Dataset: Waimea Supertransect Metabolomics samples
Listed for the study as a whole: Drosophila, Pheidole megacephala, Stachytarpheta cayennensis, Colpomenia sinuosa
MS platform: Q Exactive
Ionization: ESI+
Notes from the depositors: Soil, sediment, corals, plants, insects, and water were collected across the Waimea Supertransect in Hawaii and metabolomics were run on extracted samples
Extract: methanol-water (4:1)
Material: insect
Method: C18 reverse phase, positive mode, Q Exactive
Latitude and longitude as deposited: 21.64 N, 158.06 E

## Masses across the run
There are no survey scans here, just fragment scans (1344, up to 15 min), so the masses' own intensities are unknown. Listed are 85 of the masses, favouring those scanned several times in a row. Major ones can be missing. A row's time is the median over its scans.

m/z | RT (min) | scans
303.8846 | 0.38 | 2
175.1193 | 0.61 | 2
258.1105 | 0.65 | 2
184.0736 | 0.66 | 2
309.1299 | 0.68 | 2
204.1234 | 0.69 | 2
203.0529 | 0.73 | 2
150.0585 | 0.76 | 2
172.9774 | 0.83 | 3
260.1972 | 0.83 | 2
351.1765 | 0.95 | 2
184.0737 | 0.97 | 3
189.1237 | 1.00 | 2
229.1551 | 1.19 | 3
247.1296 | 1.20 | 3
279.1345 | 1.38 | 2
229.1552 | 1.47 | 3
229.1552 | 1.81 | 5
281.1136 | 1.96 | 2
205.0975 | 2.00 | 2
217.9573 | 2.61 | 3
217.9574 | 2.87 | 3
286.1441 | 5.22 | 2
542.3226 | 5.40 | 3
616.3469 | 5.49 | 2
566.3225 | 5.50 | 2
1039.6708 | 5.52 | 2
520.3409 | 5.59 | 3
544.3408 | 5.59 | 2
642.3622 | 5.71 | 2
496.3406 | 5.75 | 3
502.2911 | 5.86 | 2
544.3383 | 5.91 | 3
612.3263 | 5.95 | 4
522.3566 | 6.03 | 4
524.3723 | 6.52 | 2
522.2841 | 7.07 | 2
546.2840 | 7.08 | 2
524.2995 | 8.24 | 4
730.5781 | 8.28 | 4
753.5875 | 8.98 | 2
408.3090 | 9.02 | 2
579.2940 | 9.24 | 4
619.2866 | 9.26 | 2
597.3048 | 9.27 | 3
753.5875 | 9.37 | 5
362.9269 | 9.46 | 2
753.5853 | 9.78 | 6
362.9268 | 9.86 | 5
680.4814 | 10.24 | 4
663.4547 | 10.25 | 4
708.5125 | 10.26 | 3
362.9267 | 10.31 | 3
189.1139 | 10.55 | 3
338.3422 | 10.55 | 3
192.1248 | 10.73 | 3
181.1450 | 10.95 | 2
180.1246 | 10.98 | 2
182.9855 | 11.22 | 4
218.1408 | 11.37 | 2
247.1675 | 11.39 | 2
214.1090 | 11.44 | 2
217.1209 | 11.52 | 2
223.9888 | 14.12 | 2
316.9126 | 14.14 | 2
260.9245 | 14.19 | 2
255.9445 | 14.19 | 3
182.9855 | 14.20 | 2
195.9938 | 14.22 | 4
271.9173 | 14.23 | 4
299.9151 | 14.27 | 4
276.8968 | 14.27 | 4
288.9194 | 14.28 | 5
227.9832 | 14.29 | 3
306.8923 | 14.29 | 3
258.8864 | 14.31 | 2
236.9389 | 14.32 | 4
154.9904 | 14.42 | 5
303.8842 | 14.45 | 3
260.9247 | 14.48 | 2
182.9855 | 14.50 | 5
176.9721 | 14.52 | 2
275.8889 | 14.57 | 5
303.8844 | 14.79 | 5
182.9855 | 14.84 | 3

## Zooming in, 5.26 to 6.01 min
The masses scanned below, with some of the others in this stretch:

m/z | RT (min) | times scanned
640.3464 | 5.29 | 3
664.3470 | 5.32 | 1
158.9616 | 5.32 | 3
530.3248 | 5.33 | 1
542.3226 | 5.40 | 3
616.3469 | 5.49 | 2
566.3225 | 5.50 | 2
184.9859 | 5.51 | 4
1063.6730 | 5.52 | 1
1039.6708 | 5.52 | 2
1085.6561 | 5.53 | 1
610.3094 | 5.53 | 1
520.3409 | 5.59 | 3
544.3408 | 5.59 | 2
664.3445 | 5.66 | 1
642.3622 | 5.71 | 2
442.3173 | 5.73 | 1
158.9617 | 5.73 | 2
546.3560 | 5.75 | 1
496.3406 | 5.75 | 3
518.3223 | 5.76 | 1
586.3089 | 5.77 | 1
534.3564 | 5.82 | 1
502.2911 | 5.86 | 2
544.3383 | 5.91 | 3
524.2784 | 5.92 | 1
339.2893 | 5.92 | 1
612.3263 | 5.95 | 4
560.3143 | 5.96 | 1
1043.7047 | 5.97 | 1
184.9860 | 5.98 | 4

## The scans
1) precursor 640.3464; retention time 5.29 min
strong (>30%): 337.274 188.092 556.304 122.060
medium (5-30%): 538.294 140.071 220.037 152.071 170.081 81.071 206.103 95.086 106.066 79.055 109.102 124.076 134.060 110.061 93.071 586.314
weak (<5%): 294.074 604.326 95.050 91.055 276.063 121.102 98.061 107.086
Likely formula C29H54NO12P ([M+H]+, ion C29H55NO12P+).
Annotated peaks:
  m/z 79.055 C6H7+
  m/z 81.071 C6H9+
  m/z 91.055 C7H7+
  m/z 93.071 C7H9+
  m/z 95.050 C6H7O+
  m/z 95.086 C7H11+
  m/z 98.061 C5H8NO+
  m/z 106.066 C7H8N+
  m/z 109.102 C8H13+
  m/z 110.061 C6H8NO+
  m/z 121.102 C9H13+
  m/z 122.060 C7H8NO+
  m/z 124.076 C7H10NO+
  m/z 134.060 C8H8NO+
  m/z 140.071 C7H10NO2+
  m/z 152.071 C8H10NO2+
  m/z 170.081 C8H12NO3+
  m/z 188.092 C8H14NO4+
  m/z 206.103 C8H16NO5+
  m/z 220.037 C7H11NO5P+
  m/z 538.294 C28H45NO7P+
  m/z 604.326 C29H51NO10P+ (loss of 2 H2O)
Chance of each structure for C29H54NO12P [M+H]+:
  CCCCCC=CCC=CCCCCCCCC(=O)OCC(O)COP(=O)(O)OCCNCC1(O)OCC(O)C(O)C1O: 39%
  CCCCCC=CCC=CCCCCCCCC(=O)OC(CO)COP(=O)(O)OCCNCC1(O)OCC(O)C(O)C1O: 27%
  Hexosyl LPE 18:2, CCCCCC=CCC=CCCCCCCCC(=O)OC(CO)COP(=O)(O)OCCNC1OC(CO)C(O)C(O)C1O: 6%
  not listed: 28%

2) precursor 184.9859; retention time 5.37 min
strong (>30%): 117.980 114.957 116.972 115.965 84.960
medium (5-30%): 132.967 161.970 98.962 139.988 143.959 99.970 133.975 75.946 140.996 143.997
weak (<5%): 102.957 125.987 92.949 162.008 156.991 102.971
Reads as inorganic or metal-containing ion.

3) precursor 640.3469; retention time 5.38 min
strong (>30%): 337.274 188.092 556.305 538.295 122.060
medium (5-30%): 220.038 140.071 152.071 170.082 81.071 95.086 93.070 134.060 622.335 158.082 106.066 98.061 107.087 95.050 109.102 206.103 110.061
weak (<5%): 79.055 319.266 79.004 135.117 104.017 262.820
Likely formula C29H54NO12P ([M+H]+, ion C29H55NO12P+).
Annotated peaks:
  m/z 79.055 C6H7+
  m/z 81.071 C6H9+
  m/z 93.070 C7H9+
  m/z 95.050 C6H7O+
  m/z 95.086 C7H11+
  m/z 98.061 C5H8NO+
  m/z 106.066 C7H8N+
  m/z 107.087 C8H11+
  m/z 109.102 C8H13+
  m/z 110.061 C6H8NO+
  m/z 122.060 C7H8NO+
  m/z 134.060 C8H8NO+
  m/z 135.117 C10H15+
  m/z 140.071 C7H10NO2+
  m/z 152.071 C8H10NO2+
  m/z 158.082 C7H12NO3+
  m/z 170.082 C8H12NO3+
  m/z 188.092 C8H14NO4+
  m/z 206.103 C8H16NO5+
  m/z 220.038 C7H11NO5P+
  m/z 538.295 C28H45NO7P+
  m/z 556.305 C28H47NO8P+
Chance of each structure for C29H54NO12P [M+H]+:
  CCCCCC=CCC=CCCCCCCCC(=O)OCC(O)COP(=O)(O)OCCNCC1(O)OCC(O)C(O)C1O: 39%
  CCCCCC=CCC=CCCCCCCCC(=O)OC(CO)COP(=O)(O)OCCNCC1(O)OCC(O)C(O)C1O: 27%
  Hexosyl LPE 18:2, CCCCCC=CCC=CCCCCCCCC(=O)OC(CO)COP(=O)(O)OCCNC1OC(CO)C(O)C(O)C1O: 6%
  not listed: 28%

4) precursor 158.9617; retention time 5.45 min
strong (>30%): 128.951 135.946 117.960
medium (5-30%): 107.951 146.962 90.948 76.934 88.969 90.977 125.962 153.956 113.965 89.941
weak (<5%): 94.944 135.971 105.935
Reads as salt cluster ion.

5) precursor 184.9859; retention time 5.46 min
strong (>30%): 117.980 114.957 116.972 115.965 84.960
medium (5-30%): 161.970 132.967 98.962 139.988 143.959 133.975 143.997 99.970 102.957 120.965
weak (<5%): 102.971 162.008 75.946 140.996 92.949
Reads as inorganic or metal-containing ion.

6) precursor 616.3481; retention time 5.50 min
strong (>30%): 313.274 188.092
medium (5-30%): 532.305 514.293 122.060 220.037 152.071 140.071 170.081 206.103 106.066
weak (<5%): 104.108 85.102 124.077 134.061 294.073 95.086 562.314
Likely formula C27H54NO12P ([M+H]+, ion C27H55NO12P+). Likely class: Glycerophospholipids.
Annotated peaks:
  m/z 85.102 C6H13+
  m/z 104.108 C5H14NO+
  m/z 106.066 C7H8N+
  m/z 122.060 C7H8NO+
  m/z 124.077 C7H10NO+
  m/z 140.071 C7H10NO2+
  m/z 152.071 C8H10NO2+
  m/z 188.092 C8H14NO4+
  m/z 206.103 C8H16NO5+
  m/z 220.037 C11H8O5+•
  m/z 532.305 C26H47NO8P+
Chance of each structure for C27H54NO12P [M+H]+:
  CCCCCCCCCCCCCCCC(=O)OCC(O)COP(=O)(O)OCCNCC1(O)OCC(O)C(O)C1O: 24%
  CCCCCCCCCCCCCCCC(=O)OC(CO)COP(=O)(O)OCCNCC1(O)OCC(O)C(O)C1O: 9%
  not listed: 67%

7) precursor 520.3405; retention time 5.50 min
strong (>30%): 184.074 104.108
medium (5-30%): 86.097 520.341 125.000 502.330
Level 3: LPC 18:2 | C26H50NO7P | [M+H]+.
Annotated peaks:
  m/z 86.097 C5H12N+
  m/z 104.108 C5H14NO+
  m/z 125.000 C2H6O4P+
  m/z 184.074 C5H15NO4P+
  m/z 520.341 C26H51NO7P+ precursor

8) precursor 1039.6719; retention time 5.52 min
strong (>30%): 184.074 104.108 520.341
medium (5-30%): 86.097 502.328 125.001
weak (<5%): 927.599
Comes out with scan 7, and together they fit one molecule, C26H50NO7P, as [M+H]+ there and [2M+H]+ here. That would make the ion C52H101N2O14P2+.
Annotated peaks:
  m/z 86.097 C5H12N+
  m/z 104.108 C5H14NO+
  m/z 125.001 C2H6O4P+
  m/z 184.074 C5H15NO4P+

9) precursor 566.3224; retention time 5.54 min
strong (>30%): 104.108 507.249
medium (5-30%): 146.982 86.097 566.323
Tentatively the lipid LPC 20:4 (C28H50NO7P, [M+Na]+).
Annotated peaks:
  m/z 86.097 C5H12N+
  m/z 104.108 C5H14NO+
  m/z 146.982 C2H5NaO4P+
  m/z 507.249 C25H41NaO7P+ (loss of C3H9N)
  m/z 566.323 C28H50NNaO7P+ precursor

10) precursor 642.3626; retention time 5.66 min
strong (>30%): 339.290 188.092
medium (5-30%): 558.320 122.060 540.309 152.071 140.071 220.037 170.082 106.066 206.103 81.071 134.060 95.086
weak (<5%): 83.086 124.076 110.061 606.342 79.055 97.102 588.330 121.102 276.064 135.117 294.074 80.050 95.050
Formula candidates: C29H57NO12P+ 0.59; C36H52NO9+ 0.25; C34H53NNaO9+ 0.13. Top candidate: [M+H]+ of C29H56NO12P. If C29H57NO12P+: assigned product ions: 558.320 C28H49NO8P+, 540.309 C28H47NO7P+, 339.290 C21H39O3+, 220.037 C7H11NO5P+, 206.103 C8H16NO5+, 188.092 C8H14NO4+, 170.082 C8H12NO3+, 152.071 C8H10NO2+, 140.071 C7H10NO2+, 134.060 C8H8NO+, 122.060 C7H8NO+, 106.066 C7H8N+, 95.086 C7H11+, 83.086 C6H11+, 81.071 C6H9+. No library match.

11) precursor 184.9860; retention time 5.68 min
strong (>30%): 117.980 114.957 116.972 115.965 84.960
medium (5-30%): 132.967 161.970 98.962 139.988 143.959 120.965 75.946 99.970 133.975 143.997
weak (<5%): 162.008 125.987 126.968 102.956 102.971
Reads as inorganic or metal-containing ion.

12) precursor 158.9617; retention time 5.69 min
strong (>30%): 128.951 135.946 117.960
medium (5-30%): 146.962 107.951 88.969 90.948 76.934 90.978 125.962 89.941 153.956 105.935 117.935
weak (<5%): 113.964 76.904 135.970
Reads as salt cluster ion.

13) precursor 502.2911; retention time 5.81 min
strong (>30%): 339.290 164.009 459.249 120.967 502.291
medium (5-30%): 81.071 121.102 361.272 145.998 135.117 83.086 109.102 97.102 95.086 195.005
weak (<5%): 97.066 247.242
Likely formula C23H46NO7P ([M+Na]+, ion C23H46NNaO7P+).
Annotated peaks:
  m/z 81.071 C6H9+
  m/z 83.086 C6H11+
  m/z 95.086 C7H11+
  m/z 97.066 C6H9O+
  m/z 97.102 C7H13+
  m/z 109.102 C8H13+
  m/z 121.102 C9H13+
  m/z 135.117 C10H15+
  m/z 145.998 C2H6NNaO3P+
  m/z 164.009 C2H8NNaO4P+
  m/z 195.005 C3H9NaO6P+
  m/z 339.290 C21H39O3+
  m/z 459.249 C21H41NaO7P+ (loss of C2H5N)
  m/z 502.291 C23H46NNaO7P+ precursor

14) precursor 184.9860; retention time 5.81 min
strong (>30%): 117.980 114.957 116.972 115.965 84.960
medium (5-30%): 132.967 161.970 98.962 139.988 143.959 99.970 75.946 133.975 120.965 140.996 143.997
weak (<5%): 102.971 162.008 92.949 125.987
Reads as inorganic or metal-containing ion.

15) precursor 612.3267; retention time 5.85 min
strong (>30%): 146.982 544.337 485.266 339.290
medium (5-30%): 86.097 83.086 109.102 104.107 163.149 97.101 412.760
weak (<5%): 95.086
Small ions: 163.149 C12H19+, 109.102 C8H13+, 104.107 C5H14NO+, 97.101 C7H13+, 86.097 C5H12N+, 83.086 C6H11+. Possible markers: 86.097 (leucine or isoleucine immonium). Formula: undetermined. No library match.

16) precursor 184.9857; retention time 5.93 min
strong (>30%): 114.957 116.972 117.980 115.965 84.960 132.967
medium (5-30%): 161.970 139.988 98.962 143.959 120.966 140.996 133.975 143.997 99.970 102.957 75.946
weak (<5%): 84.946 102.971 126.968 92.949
Reads as inorganic or metal-containing ion.

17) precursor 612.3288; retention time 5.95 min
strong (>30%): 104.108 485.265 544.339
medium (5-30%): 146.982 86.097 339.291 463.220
Best ion formula, uncertain: C29H52NNaO9P+. This ion alone may not settle the call.
Annotated peaks:
  m/z 86.097 C5H12N+
  m/z 104.108 C5H14NO+
  m/z 146.982 C2H5NaO4P+
  m/z 339.291 C21H39O3+

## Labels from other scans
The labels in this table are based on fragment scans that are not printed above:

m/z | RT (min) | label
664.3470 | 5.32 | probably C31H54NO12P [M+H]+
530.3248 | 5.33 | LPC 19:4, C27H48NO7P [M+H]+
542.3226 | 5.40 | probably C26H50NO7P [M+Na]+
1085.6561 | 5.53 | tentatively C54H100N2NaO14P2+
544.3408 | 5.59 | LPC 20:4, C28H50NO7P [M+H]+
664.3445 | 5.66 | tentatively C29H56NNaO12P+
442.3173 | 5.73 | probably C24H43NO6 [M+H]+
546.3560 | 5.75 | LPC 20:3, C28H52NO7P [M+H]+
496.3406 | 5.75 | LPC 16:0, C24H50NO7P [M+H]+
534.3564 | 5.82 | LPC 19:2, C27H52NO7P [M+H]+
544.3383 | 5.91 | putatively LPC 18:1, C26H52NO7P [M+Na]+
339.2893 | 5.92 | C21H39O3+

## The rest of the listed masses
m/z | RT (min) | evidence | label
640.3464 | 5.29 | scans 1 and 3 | probably C29H54NO12P [M+H]+
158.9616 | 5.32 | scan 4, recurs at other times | probably a salt cluster ion (perhaps background, or a peak's tail)
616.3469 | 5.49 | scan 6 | probably C27H54NO12P [M+H]+
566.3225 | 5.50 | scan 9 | tentatively LPC 20:4, C28H50NO7P [M+Na]+
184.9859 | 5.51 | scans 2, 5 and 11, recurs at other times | probably an inorganic or metal-containing ion (perhaps background, or a peak's tail)
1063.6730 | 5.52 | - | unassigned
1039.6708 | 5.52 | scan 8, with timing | probably [2M+H]+ of the molecule that gives 520.3409 (LPC 18:2)
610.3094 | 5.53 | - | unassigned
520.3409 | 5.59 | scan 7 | LPC 18:2, C26H50NO7P [M+H]+
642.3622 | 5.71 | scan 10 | unassigned
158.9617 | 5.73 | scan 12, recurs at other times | probably a salt cluster ion (perhaps background, or a peak's tail)
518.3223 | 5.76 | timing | probably [M+Na]+ of the molecule that gives 496.3406 (LPC 16:0)
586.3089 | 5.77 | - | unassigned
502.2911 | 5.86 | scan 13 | probably C23H46NO7P [M+Na]+
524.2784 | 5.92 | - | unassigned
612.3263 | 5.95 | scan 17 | tentatively C29H52NNaO9P+
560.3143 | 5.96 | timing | probably [M+K]+ of the molecule that gives 544.3383 (putatively LPC 18:1)
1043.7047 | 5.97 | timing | probably [2M+H]+ of the molecule that gives 544.3383 (putatively LPC 18:1)
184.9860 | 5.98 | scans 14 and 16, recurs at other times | probably an inorganic or metal-containing ion (perhaps background, or a peak's tail)

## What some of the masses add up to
- At 5.59 min, 2 masses probably come from one molecule, LPC 18:2 (C26H50NO7P): 520.3409 [M+H]+ and 1039.6708 [2M+H]+.
- At 5.75 min, 2 masses probably come from one molecule, LPC 16:0 (C24H50NO7P): 496.3406 [M+H]+ and 518.3223 [M+Na]+.
- At 5.91 min, 3 masses probably come from one molecule, putatively LPC 18:1 (C26H52NO7P): 544.3383 [M+Na]+, 560.3143 [M+K]+ and 1043.7047 [2M+H]+.